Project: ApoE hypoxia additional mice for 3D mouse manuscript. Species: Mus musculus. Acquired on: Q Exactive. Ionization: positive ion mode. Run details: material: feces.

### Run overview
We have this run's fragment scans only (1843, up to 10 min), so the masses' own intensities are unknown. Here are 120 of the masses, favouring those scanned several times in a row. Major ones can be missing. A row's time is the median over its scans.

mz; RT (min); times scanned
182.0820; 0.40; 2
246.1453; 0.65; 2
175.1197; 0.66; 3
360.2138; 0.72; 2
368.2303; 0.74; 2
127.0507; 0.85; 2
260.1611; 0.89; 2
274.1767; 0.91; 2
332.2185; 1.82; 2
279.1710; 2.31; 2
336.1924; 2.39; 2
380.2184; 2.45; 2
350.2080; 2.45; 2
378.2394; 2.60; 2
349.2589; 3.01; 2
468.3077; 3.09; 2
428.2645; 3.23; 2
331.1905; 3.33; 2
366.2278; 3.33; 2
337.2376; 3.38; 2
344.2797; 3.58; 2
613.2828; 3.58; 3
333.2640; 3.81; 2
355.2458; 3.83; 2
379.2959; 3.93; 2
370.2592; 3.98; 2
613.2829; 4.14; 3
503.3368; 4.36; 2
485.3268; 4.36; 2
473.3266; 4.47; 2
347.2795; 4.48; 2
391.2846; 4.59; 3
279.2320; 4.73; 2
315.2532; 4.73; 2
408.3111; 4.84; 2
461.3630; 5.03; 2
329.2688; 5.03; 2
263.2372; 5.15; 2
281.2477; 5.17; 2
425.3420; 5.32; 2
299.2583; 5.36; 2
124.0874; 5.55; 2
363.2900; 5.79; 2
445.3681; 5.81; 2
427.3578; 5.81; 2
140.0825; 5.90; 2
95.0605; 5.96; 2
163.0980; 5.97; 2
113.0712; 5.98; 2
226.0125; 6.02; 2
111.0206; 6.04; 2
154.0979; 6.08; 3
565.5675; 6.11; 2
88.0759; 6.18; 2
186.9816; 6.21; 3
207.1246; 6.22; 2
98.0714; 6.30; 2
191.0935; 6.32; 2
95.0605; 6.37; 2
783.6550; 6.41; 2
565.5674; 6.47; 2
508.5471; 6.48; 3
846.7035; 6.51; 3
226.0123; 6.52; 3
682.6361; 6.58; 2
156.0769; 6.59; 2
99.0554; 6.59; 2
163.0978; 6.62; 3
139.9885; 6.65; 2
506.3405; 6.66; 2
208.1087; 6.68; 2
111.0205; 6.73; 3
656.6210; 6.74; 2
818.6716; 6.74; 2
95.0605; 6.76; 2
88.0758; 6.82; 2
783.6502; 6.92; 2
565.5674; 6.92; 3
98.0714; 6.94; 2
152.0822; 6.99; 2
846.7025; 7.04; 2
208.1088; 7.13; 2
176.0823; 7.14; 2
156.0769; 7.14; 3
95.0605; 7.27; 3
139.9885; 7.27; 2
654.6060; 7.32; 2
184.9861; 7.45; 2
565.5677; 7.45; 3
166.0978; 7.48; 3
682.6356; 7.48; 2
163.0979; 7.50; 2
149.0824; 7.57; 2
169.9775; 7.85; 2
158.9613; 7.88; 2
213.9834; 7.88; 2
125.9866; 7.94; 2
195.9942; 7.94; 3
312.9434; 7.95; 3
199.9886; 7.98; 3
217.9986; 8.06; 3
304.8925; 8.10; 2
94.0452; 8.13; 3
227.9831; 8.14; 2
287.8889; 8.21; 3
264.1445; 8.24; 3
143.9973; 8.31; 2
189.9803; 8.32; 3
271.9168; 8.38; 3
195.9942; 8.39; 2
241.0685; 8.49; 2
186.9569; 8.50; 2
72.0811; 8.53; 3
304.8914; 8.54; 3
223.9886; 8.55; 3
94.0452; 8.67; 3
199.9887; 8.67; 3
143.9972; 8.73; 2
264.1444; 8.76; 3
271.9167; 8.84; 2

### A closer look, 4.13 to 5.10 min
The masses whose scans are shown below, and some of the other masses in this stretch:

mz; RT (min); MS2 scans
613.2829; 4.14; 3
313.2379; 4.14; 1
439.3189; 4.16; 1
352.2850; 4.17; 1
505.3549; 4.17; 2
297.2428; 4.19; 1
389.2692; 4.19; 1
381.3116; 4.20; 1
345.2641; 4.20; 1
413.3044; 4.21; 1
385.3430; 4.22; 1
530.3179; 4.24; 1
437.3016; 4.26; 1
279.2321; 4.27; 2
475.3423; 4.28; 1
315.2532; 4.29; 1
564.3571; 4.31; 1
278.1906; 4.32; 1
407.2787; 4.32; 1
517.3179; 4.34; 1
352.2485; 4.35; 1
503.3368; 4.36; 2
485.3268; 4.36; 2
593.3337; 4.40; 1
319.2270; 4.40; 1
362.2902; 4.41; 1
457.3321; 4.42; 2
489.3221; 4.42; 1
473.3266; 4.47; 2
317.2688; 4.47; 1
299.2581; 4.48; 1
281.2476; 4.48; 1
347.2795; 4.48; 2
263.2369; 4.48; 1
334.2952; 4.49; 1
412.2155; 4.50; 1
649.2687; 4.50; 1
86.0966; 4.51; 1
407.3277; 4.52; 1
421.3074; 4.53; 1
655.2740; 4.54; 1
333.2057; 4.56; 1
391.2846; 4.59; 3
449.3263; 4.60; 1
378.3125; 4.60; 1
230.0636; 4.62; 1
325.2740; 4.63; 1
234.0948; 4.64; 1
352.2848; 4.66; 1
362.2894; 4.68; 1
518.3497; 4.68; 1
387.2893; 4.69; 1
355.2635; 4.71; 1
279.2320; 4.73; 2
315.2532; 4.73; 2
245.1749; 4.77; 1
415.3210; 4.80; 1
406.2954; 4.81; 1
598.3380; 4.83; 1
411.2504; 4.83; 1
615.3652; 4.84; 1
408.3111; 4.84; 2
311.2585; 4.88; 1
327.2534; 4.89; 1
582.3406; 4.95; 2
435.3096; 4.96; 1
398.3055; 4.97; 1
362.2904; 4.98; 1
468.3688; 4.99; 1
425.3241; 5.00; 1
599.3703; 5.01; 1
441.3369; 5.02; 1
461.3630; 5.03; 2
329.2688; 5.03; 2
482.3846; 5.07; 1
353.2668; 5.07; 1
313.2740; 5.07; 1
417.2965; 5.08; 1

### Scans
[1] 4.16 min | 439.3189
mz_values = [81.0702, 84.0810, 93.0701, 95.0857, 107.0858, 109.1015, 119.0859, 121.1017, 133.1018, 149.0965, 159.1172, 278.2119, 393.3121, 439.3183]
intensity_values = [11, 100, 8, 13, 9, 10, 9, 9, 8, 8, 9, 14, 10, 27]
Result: Best ion formula, uncertain: C24H43N2O5+. This ion alone may not settle the call.
Peak assignments: 81.0702: C6H9+; 84.0810: C5H10N+; 93.0701: C7H9+; 95.0857: C7H11+; 107.0858: C8H11+; 109.1015: C8H13+; 119.0859: C9H11+; 133.1018: C10H13+; 149.0965: C10H13O+; 159.1172: C12H15+; 278.2119: C17H28NO2+ (loss of C7H15NO3); 393.3121: C23H41N2O3+ (loss of CH2O2); 439.3183: C24H43N2O5+ precursor

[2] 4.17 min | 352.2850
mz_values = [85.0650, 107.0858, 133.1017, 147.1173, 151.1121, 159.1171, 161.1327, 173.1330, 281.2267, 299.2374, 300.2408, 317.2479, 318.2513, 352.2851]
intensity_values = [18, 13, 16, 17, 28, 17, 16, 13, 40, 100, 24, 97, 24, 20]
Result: Ion C21H38NO3+, likely [M+NH4]+ of C21H34O3; structure open. Likely class: Steroids and steroid derivatives.
Chance of each structure for C21H34O3 [M+NH4]+: 5alpha-pregnan-3alpha,11beta-diol-20-one, CC(=O)C1CCC2C3CCC4CC(O)CCC4(C)C3C(O)CC12C 0.14; CC(=O)C1CCC2C3CC(O)C4CC(O)CCC4(C)C3CCC12C 0.10; 3alpha,12alpha-Dihydroxy-5beta-pregnan-20-one, CC(=O)C1CCC2C3CCC4CC(O)CCC4(C)C3CC(O)C12C 0.04; CC(=O)C1(O)CCC2C3CCC4CC(O)CCC4(C)C3CCC21C 0.04; not listed 0.68
Peak assignments: 85.0650: C5H9O+; 107.0858: C8H11+; 133.1017: C10H13+; 147.1173: C11H15+; 151.1121: C10H15O+; 159.1171: C12H15+; 161.1327: C12H17+ (loss of C9H21NO3); 173.1330: C13H17+; 281.2267: C21H29+; 299.2374: C21H31O+ (loss of 2 H2O + NH3); 317.2479: C21H33O2+ (loss of H2O + NH3); 352.2851: C21H38NO3+ precursor

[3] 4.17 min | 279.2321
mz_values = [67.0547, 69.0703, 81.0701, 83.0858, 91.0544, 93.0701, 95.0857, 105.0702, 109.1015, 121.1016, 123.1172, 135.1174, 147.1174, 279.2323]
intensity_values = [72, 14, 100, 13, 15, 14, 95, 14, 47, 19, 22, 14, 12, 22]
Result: The ion is C18H31O2+. Likely class: Fatty Acyls.
Peak assignments: 67.0547: C5H7+; 69.0703: C5H9+; 81.0701: C6H9+ (loss of C12H22O2); 83.0858: C6H11+ (loss of C12H20O2); 91.0544: C7H7+ (loss of C11H24O2); 93.0701: C7H9+ (loss of C11H22O2); 95.0857: C7H11+ (loss of C11H20O2); 105.0702: C8H9+ (loss of C10H22O2); 109.1015: C8H13+ (loss of C10H18O2); 123.1172: C9H15+ (loss of C9H16O2); 135.1174: C10H15+ (loss of C8H16O2); 147.1174: C11H15+ (loss of C7H16O2); 279.2323: C18H31O2+ precursor

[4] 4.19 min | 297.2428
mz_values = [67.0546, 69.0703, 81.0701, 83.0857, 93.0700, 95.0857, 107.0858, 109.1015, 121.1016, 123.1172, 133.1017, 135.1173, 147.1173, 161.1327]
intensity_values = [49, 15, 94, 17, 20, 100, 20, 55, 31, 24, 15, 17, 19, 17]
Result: Tentatively the lipid FA 18:1;O2 (C18H34O4, [M+H-H2O]+).
Peak assignments: 67.0546: C5H7+; 69.0703: C5H9+; 81.0701: C6H9+; 83.0857: C6H11+; 93.0700: C7H9+; 95.0857: C7H11+; 107.0858: C8H11+ (loss of C10H22O3); 109.1015: C8H13+ (loss of C10H20O3); 123.1172: C9H15+ (loss of C9H18O3); 133.1017: C10H13+; 135.1173: C10H15+ (loss of C8H18O3); 147.1173: C11H15+; 161.1327: C12H17+

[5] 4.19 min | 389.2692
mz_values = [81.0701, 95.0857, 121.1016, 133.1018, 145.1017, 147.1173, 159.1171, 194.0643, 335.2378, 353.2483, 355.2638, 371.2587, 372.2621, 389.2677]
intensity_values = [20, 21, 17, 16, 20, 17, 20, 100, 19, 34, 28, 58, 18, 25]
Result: The ion is C24H37O4+. Likely class: Steroids and steroid derivatives.
Chance of each structure for C24H36O4 [M+H]+: 3,6-Diketocholanic acid, CC(CCC(=O)O)C1CCC2C3CC(=O)C4CC(=O)CCC4(C)C3CCC12C 0.07; 3beta-Hydroxy-7-oxochol-5-en-24-oic Acid, CC(CCC(=O)O)C1CCC2C3C(=O)C=C4CC(O)CCC4(C)C3CCC12C 0.06; not listed 0.87
Peak assignments: 81.0701: C6H9+; 95.0857: C7H11+; 133.1018: C10H13+; 145.1017: C11H13+; 147.1173: C11H15+; 159.1171: C12H15+; 335.2378: C24H31O+ (loss of 3 H2O); 353.2483: C24H33O2+ (loss of 2 H2O); 371.2587: C24H35O3+ (loss of H2O); 389.2677: C24H37O4+ precursor

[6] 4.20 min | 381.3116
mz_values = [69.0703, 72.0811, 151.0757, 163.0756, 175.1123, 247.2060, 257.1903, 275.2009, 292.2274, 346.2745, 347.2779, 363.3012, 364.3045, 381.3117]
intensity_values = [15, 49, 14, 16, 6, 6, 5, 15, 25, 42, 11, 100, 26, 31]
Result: Ion C22H41N2O3+, likely [M+H]+ of C22H40N2O3; structure open.
Peak assignments: 69.0703: C5H9+; 72.0811: C4H10N+; 151.0757: C9H11O2+; 163.0756: C10H11O2+; 175.1123: C12H15O+; 247.2060: C17H27O+ (loss of C5H14N2O2); 292.2274: C18H30NO2+ (loss of C4H11NO); 346.2745: C22H36NO2+ (loss of H2O + NH3); 363.3012: C22H39N2O2+ (loss of H2O); 381.3117: C22H41N2O3+ precursor

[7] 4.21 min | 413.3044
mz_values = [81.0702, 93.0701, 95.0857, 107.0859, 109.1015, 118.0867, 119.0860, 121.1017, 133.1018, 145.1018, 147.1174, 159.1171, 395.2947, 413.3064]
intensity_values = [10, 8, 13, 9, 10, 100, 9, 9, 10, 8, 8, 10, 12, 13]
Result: The ion is C27H41O3+. Some main peaks are unassigned, so the spectrum may be mixed.

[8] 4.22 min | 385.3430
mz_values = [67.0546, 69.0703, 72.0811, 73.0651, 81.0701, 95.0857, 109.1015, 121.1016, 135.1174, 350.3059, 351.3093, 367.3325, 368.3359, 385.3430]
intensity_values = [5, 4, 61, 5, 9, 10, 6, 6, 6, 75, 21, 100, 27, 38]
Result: Ion C22H45N2O3+, likely [M+H]+ of C22H44N2O3; structure open.
Peak assignments: 67.0546: C5H7+; 69.0703: C5H9+; 72.0811: C4H10N+; 73.0651: C4H9O+; 81.0701: C6H9+; 95.0857: C7H11+; 109.1015: C8H13+; 135.1174: C10H15+; 350.3059: C22H40NO2+ (loss of H2O + NH3); 367.3325: C22H43N2O2+ (loss of H2O); 385.3430: C22H45N2O3+ precursor

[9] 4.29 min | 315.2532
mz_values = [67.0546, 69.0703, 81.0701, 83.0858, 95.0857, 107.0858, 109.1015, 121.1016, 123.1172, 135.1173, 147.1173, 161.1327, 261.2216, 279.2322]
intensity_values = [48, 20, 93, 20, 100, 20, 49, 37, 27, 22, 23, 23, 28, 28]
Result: Ion C18H35O4+, likely [M+H]+ of C18H34O4; structure open.
Chance of each structure for C18H34O4 [M+H]+: 18-hydroxy-(9,10)-epoxy-octadecanoate, O=C(O)CCCCCCCC1OC1CCCCCCCCO 0.10; not listed 0.90
Peak assignments: 67.0546: C5H7+; 69.0703: C5H9+; 81.0701: C6H9+; 83.0858: C6H11+; 95.0857: C7H11+; 107.0858: C8H11+; 109.1015: C8H13+; 123.1172: C9H15+ (loss of C9H20O4); 135.1173: C10H15+; 147.1173: C11H15+; 161.1327: C12H17+; 261.2216: C18H29O+ (loss of 3 H2O); 279.2322: C18H31O2+ (loss of 2 H2O)

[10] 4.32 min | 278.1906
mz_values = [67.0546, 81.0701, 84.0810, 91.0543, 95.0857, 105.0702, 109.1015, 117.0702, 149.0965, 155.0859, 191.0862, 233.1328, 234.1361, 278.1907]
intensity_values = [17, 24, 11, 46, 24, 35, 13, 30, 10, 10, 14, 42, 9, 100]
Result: Level 3: C20H23N | [M+H]+ | Amitriptyline or isomer | CN(C)CCC=C1c2ccccc2CCc2ccccc21. Compound class: Benzenoids > Dibenzocycloheptenes.
Peak assignments: 84.0810: C5H10N+ (loss of C15H14); 91.0543: C7H7+ (loss of C13H17N); 105.0702: C8H9+ (loss of C12H15N); 117.0702: C9H9+ (loss of C11H15N); 155.0859: C12H11+ (loss of C8H13N); 191.0862: C15H11+ (loss of C5H13N); 233.1328: C18H17+ (loss of C2H7N); 278.1907: C20H24N+ precursor

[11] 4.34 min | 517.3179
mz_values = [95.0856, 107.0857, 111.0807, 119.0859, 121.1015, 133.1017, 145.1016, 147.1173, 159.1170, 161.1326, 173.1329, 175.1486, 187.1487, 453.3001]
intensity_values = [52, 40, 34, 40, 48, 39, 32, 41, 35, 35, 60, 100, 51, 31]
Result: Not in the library, but it fragments like ilexgeninA (CC1CCC2(C(=O)O)CCC3(C)C(=CCC4C5(C)CCC(O)C(C)(C(=O)O)C5CCC43C)C2C1(C)O) offset by +13.9793 = +O -H2. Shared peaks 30, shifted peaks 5. Formula C30H44O7, [M+H]+. Suggests CH2 oxidized to a carbonyl. Treat the relationship as a lead only.
Peak assignments: 95.0856: C7H11+; 107.0857: C8H11+; 119.0859: C9H11+; 133.1017: C10H13+; 145.1016: C11H13+; 147.1173: C11H15+; 159.1170: C12H15+; 161.1326: C12H17+; 173.1329: C13H17+; 175.1486: C13H19+; 187.1487: C14H19+; 453.3001: C29H41O4+ (loss of CH2O2 + H2O)

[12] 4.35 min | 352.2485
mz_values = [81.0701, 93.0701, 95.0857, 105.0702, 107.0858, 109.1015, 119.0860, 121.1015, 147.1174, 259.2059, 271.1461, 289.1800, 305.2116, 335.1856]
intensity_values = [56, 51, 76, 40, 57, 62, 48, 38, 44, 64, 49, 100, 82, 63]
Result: Ion C20H34NO4+, likely [M+NH4]+ of C20H30O4; structure open.
Peak assignments: 81.0701: C6H9+; 93.0701: C7H9+; 95.0857: C7H11+; 105.0702: C8H9+; 107.0858: C8H11+; 109.1015: C8H13+; 119.0860: C9H11+; 147.1174: C11H15+; 259.2059: C18H27O+ (loss of C2H7NO3); 289.1800: C18H25O3+; 305.2116: C19H29O3+ (loss of CH5NO)

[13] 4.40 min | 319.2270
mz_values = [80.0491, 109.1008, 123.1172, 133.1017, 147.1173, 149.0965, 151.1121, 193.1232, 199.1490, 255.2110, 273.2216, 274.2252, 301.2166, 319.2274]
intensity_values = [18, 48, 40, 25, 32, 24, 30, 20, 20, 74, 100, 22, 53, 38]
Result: The ion is C20H31O3+. Likely class: Prenol lipids.
Peak assignments: 109.1008: C8H13+; 123.1172: C9H15+ (loss of C11H16O3); 133.1017: C10H13+ (loss of C10H18O3); 147.1173: C11H15+ (loss of C9H16O3); 149.0965: C10H13O+ (loss of C10H18O2); 151.1121: C10H15O+ (loss of C10H16O2); 193.1232: C12H17O2+ (loss of C8H14O); 199.1490: C15H19+ (loss of C5H12O3); 255.2110: C19H27+ (loss of CH2O2 + H2O); 273.2216: C19H29O+ (loss of CH2O2); 301.2166: C20H29O2+ (loss of H2O); 319.2274: C20H31O3+ precursor

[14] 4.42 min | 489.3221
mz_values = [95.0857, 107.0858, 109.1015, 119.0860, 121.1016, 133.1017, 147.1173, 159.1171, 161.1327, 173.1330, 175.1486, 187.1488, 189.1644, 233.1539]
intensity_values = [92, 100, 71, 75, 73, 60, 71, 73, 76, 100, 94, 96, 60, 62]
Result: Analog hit: ilexgeninA | CC1CCC2(C(=O)O)CCC3(C)C(=CCC4C5(C)CCC(O)C(C)(C(=O)O)C5CCC43C)C2C1(C)O | [M+H]+ | delta -14.0157 | -CH2. 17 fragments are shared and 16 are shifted. Ion C29H45O6+, neutral C29H44O6. The link is tentative.
Peak assignments: 95.0857: C7H11+; 107.0858: C8H11+; 109.1015: C8H13+; 119.0860: C9H11+; 133.1017: C10H13+; 147.1173: C11H15+; 159.1171: C12H15+; 161.1327: C12H17+; 173.1330: C13H17+; 175.1486: C13H19+; 187.1488: C14H19+; 189.1644: C14H21+; 233.1539: C15H21O2+

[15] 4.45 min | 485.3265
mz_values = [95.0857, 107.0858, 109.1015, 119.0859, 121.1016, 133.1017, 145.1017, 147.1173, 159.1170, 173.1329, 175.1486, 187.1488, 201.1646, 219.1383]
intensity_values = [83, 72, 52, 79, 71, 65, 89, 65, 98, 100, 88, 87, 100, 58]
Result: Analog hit: Asiatic Acid | CC1CCC2(C(=O)O)CCC3(C)C(=CCC4C5(C)CC(O)C(O)C(C)(CO)C5CCC43C)C2C1C | [M+H-H2O]+ | delta +13.9793 | +O -H2. (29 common, 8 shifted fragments) That gives C30H45O5+. Probably CH2 oxidized to a carbonyl; the site is not known. The formula is firmer than the structure.
Peak assignments: 95.0857: C7H11+; 107.0858: C8H11+; 109.1015: C8H13+; 119.0859: C9H11+; 133.1017: C10H13+; 145.1017: C11H13+; 147.1173: C11H15+; 159.1170: C12H15+; 173.1329: C13H17+; 175.1486: C13H19+; 187.1488: C14H19+; 201.1646: C15H21+; 219.1383: C14H19O2+

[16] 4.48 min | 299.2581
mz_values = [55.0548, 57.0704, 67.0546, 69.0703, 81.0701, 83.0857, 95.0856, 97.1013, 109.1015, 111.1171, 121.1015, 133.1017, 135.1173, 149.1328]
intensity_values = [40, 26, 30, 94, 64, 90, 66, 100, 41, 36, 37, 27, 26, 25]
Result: The ion is C18H35O3+.
Peak assignments: 55.0548: C4H7+; 57.0704: C4H9+; 67.0546: C5H7+; 69.0703: C5H9+; 81.0701: C6H9+; 83.0857: C6H11+; 95.0856: C7H11+; 97.1013: C7H13+; 109.1015: C8H13+ (loss of C10H22O3); 111.1171: C8H15+ (loss of C10H20O3); 133.1017: C10H13+; 135.1173: C10H15+; 149.1328: C11H17+

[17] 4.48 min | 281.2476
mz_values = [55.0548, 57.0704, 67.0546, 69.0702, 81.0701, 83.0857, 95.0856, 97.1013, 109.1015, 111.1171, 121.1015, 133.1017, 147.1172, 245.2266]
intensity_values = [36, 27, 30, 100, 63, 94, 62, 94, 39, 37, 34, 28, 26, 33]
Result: The ion is C18H33O2+. Likely class: Fatty Acyls.
Peak assignments: 55.0548: C4H7+; 57.0704: C4H9+; 67.0546: C5H7+; 69.0702: C5H9+; 81.0701: C6H9+; 83.0857: C6H11+ (loss of C12H22O2); 95.0856: C7H11+ (loss of C11H22O2); 97.1013: C7H13+ (loss of C11H20O2); 109.1015: C8H13+ (loss of C10H20O2); 111.1171: C8H15+ (loss of C10H18O2); 133.1017: C10H13+; 147.1172: C11H15+; 245.2266: C18H29+ (loss of 2 H2O)

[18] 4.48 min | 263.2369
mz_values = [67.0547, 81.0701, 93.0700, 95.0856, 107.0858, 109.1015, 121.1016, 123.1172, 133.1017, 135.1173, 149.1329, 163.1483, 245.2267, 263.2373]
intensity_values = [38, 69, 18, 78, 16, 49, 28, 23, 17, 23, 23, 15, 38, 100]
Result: The ion is C18H31O+. Likely class: Fatty Acyls.
Peak assignments: 67.0547: C5H7+ (loss of C13H24O); 81.0701: C6H9+ (loss of C12H22O); 93.0700: C7H9+ (loss of C11H22O); 95.0856: C7H11+ (loss of C11H20O); 107.0858: C8H11+ (loss of C10H20O); 109.1015: C8H13+ (loss of C10H18O); 123.1172: C9H15+ (loss of C9H16O); 133.1017: C10H13+ (loss of C8H18O); 135.1173: C10H15+ (loss of C8H16O); 149.1329: C11H17+ (loss of C7H14O); 163.1483: C12H19+ (loss of C6H12O); 245.2267: C18H29+ (loss of H2O); 263.2373: C18H31O+ precursor

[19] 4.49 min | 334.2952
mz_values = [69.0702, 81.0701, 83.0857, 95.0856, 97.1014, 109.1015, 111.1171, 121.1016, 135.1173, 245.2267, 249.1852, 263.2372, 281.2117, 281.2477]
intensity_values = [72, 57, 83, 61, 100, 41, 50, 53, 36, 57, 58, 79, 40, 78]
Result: [M+NH4]+ of C18H36O4; probably 9,10-Dihydroxystearic acid, CCCCCCCCC(O)C(O)CCCCCCCC(=O)O or a near isomer. Likely class: Fatty Acyls.
Chance of each structure for C18H36O4 [M+NH4]+: 9,10-Dihydroxystearic acid, CCCCCCCCC(O)C(O)CCCCCCCC(=O)O 0.47; 9,18-dihydroxyoctadecanoic acid, O=C(O)CCCCCCCC(O)CCCCCCCCCO 0.05; 10,11-dihydroxy stearic acid, CCCCCCCC(O)C(O)CCCCCCCCC(=O)O 0.04; 10,18-dihydroxyoctadecanoic acid, O=C(O)CCCCCCCCC(O)CCCCCCCCO 0.04; 8,10-dihydroxyoctadecanoic acid, CCCCCCCCC(O)CC(O)CCCCCCC(=O)O 0.03; not listed 0.37
Peak assignments: 69.0702: C5H9+; 81.0701: C6H9+; 83.0857: C6H11+; 95.0856: C7H11+; 97.1014: C7H13+; 109.1015: C8H13+; 111.1171: C8H15+; 135.1173: C10H15+; 245.2267: C18H29+; 263.2372: C18H31O+; 281.2477: C18H33O2+ (loss of 2 H2O + NH3)

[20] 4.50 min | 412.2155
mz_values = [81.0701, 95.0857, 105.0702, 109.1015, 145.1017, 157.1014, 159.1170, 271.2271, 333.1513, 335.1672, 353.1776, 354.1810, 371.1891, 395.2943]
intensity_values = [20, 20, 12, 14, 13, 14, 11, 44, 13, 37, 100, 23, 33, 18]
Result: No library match. No confident formula. By mass alone: 159.1170 C12H15+, 157.1014 C12H13+, 145.1017 C11H13+, 109.1015 C8H13+, 105.0702 C8H9+, 95.0857 C7H11+, 81.0701 C6H9+.

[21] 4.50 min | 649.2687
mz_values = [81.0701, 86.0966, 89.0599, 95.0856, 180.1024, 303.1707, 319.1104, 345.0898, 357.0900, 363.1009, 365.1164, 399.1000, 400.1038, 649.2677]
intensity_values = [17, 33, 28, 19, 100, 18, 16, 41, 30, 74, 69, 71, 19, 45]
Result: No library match. Formula candidates: C40H38N2NaO5+ 0.16. By mass alone: 95.0856 C7H11+, 89.0599 C4H9O2+, 86.0966 C5H12N+, 81.0701 C6H9+.

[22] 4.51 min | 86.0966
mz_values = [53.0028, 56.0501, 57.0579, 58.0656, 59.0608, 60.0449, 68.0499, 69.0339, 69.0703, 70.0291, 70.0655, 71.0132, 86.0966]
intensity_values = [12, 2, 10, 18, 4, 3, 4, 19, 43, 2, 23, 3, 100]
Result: Tentatively Piperidine, C1CCNCC1 (C5H11N, [M+H]+).
Chance of each structure for C5H11N [M+H]+: Piperidine, C1CCNCC1 0.65; pentan-2-imine, CCCC(C)=N 0.09; not listed 0.26
Peak assignments: 56.0501: C3H6N+ (loss of C2H6); 58.0656: C3H8N+ (loss of C2H4); 69.0703: C5H9+ (loss of NH3); 70.0655: C4H8N+ (loss of CH4); 86.0966: C5H12N+ precursor

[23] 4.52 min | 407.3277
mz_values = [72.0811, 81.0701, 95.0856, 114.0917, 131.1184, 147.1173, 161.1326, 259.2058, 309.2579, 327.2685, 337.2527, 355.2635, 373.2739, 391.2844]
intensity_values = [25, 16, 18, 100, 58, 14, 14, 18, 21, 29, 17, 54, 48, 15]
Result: Best ion formula, uncertain: C24H43N2O3+. This scan alone may not settle the call.
Peak assignments: 72.0811: C4H10N+; 81.0701: C6H9+; 95.0856: C7H11+; 114.0917: C6H12NO+; 131.1184: C6H15N2O+; 147.1173: C11H15+; 161.1326: C12H17+; 259.2058: C18H27O+ (loss of C6H16N2O2); 309.2579: C23H33+; 327.2685: C23H35O+

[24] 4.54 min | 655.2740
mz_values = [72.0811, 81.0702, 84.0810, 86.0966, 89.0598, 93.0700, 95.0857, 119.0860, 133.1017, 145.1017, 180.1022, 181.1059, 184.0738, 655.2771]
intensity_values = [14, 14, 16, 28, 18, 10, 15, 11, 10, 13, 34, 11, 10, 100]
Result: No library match. No confident formula. By mass alone: 145.1017 C11H13+, 133.1017 C10H13+, 119.0860 C9H11+, 95.0857 C7H11+, 93.0700 C7H9+, 89.0598 C4H9O2+, 86.0966 C5H12N+, 84.0810 C5H10N+, 81.0702 C6H9+, 72.0811 C4H10N+.

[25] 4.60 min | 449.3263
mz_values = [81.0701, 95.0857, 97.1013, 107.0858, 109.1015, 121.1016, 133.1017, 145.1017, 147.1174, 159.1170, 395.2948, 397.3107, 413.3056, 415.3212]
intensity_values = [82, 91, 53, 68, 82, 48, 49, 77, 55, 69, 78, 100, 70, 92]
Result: The ion is C27H45O5+.
Peak assignments: 81.0701: C6H9+; 95.0857: C7H11+; 97.1013: C7H13+; 107.0858: C8H11+; 109.1015: C8H13+; 133.1017: C10H13+; 145.1017: C11H13+; 147.1174: C11H15+; 159.1170: C12H15+; 395.2948: C27H39O2+ (loss of 3 H2O); 413.3056: C27H41O3+ (loss of 2 H2O)

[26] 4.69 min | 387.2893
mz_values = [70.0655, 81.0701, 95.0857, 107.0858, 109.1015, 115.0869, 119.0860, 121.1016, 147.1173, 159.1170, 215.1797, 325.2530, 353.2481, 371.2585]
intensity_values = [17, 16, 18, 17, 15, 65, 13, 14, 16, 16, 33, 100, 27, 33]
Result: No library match. No confident formula. By mass alone: 159.1170 C12H15+, 147.1173 C11H15+, 119.0860 C9H11+, 115.0869 C5H11N2O+, 109.1015 C8H13+, 107.0858 C8H11+, 95.0857 C7H11+, 81.0701 C6H9+, 70.0655 C4H8N+.

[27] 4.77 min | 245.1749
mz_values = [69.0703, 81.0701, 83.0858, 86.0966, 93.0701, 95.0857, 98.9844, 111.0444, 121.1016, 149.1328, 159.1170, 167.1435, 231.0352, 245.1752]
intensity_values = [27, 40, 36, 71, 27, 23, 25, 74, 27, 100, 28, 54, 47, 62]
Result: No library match. No confident formula. By mass alone: 167.1435 C11H19O+, 95.0857 C7H11+, 86.0966 C5H12N+, 83.0858 C6H11+, 81.0701 C6H9+, 69.0703 C5H9+.

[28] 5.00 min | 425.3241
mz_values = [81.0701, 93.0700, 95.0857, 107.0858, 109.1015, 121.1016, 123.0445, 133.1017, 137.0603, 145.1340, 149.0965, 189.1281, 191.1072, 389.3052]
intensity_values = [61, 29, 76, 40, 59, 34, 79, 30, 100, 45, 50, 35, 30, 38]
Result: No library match. No confident formula. By mass alone: 149.0965 C10H13O+, 145.1340 C7H17N2O+, 137.0603 C8H9O2+, 133.1017 C10H13+, 123.0445 C7H7O2+, 109.1015 C8H13+, 107.0858 C8H11+, 95.0857 C7H11+, 93.0700 C7H9+, 81.0701 C6H9+.

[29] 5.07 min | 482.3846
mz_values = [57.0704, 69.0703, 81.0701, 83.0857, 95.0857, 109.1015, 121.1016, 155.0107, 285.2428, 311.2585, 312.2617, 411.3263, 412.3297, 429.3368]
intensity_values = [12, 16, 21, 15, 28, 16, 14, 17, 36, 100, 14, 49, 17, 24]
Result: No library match. Formula candidates: C28H52NO5+ 0.77. If C28H52NO5+: fragments: 429.3368 C28H45O3+, 411.3263 C28H43O2+, 311.2585 C19H35O3+, 285.2428 C17H33O3+, 109.1015 C8H13+, 95.0857 C7H11+, 83.0857 C6H11+, 81.0701 C6H9+, 69.0703 C5H9+, 57.0704 C4H9+.

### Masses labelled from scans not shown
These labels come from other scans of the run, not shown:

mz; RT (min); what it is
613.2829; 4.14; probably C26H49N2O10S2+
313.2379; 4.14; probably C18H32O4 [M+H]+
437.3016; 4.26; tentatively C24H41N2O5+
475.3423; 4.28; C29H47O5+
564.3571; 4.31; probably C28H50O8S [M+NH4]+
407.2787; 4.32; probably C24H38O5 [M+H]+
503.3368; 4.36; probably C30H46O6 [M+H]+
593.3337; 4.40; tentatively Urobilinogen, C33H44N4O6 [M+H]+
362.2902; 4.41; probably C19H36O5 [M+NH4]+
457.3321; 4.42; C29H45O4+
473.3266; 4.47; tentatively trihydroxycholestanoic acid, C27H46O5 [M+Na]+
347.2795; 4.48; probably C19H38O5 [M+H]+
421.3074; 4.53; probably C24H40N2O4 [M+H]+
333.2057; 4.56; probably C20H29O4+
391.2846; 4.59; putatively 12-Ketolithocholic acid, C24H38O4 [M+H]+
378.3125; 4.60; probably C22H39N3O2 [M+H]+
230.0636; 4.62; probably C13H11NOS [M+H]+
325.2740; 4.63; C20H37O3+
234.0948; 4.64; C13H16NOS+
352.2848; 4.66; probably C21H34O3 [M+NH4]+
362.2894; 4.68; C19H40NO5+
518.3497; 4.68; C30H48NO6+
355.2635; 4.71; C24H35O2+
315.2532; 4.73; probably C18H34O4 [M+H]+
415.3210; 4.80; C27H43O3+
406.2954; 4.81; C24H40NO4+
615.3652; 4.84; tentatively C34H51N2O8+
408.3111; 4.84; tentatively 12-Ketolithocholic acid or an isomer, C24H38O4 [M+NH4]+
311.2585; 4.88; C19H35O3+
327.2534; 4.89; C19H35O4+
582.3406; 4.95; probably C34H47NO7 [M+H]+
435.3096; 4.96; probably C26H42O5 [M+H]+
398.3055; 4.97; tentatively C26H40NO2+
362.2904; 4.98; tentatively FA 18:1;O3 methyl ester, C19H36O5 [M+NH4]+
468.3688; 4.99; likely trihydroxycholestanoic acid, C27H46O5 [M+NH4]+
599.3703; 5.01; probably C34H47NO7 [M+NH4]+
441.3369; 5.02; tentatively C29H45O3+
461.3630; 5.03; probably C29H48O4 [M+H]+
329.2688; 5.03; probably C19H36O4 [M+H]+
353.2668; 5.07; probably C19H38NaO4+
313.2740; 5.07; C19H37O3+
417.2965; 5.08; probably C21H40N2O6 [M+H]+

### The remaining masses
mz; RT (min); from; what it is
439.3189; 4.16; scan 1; tentatively C24H43N2O5+
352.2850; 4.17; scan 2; probably C21H34O3 [M+NH4]+
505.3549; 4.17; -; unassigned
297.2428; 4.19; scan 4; tentatively FA 18:1;O2, C18H34O4 [M+H-H2O]+
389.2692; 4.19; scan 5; C24H37O4+
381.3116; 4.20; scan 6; probably C22H40N2O3 [M+H]+
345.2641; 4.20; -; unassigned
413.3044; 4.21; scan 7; probably C27H41O3+ (the spectrum may be mixed)
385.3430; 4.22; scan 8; probably C22H44N2O3 [M+H]+
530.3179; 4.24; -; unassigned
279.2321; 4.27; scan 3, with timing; probably [M+H-2H2O]+ of the molecule that gives 297.2428 (tentatively FA 18:1;O2)
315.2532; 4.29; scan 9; probably C18H34O4 [M+H]+
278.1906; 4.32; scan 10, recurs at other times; tentatively Amitriptyline or an isomer, C20H23N [M+H]+ (perhaps background, or a peak's tail)
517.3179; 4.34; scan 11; probably C30H44O7 [M+H]+
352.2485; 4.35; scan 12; probably C20H30O4 [M+NH4]+
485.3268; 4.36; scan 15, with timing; probably [M+H-H2O]+ of the molecule that gives 503.3368 (C30H46O6)
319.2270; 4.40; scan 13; C20H31O3+
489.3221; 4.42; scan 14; probably C29H44O6 [M+H]+
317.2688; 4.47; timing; probably [M+H]+ of the molecule that gives 334.2952 (likely 9,10-Dihydroxystearic acid or an isomer)
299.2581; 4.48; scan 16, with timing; probably [M+H-H2O]+ of the molecule that gives 334.2952 (likely 9,10-Dihydroxystearic acid or an isomer)
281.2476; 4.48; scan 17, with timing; probably [M+H-2H2O]+ of the molecule that gives 334.2952 (likely 9,10-Dihydroxystearic acid or an isomer)
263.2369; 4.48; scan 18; C18H31O+
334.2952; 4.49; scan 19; likely 9,10-Dihydroxystearic acid or an isomer, C18H36O4 [M+NH4]+
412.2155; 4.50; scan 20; unassigned
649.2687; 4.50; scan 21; unassigned
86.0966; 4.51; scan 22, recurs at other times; tentatively Piperidine, C5H11N [M+H]+ (perhaps background, or a peak's tail)
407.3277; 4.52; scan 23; tentatively C24H43N2O3+
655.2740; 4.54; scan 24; unassigned
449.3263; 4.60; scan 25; C27H45O5+
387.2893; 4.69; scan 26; unassigned
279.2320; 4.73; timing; probably [M+H-2H2O]+ of the molecule that gives 315.2532 (C18H34O4)
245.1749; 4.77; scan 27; unassigned
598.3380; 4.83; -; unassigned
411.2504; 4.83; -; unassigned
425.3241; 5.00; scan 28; unassigned
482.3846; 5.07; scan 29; unassigned

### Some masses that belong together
- At 4.19 min, 2 masses probably come from one molecule, tentatively FA 18:1;O2 (C18H34O4): 297.2428 [M+H-H2O]+ and 279.2321 [M+H-2H2O]+.
- At 4.36 min, 2 masses probably come from one molecule, C30H46O6: 503.3368 [M+H]+ and 485.3268 [M+H-H2O]+.
- At 4.49 min, 4 masses probably come from one molecule, likely 9,10-Dihydroxystearic acid or an isomer (C18H36O4): 334.2952 [M+NH4]+, 317.2688 [M+H]+, 299.2581 [M+H-H2O]+ and 281.2476 [M+H-2H2O]+.
- At 4.73 min, 2 masses probably come from one molecule, C18H34O4: 315.2532 [M+H]+ and 279.2320 [M+H-2H2O]+.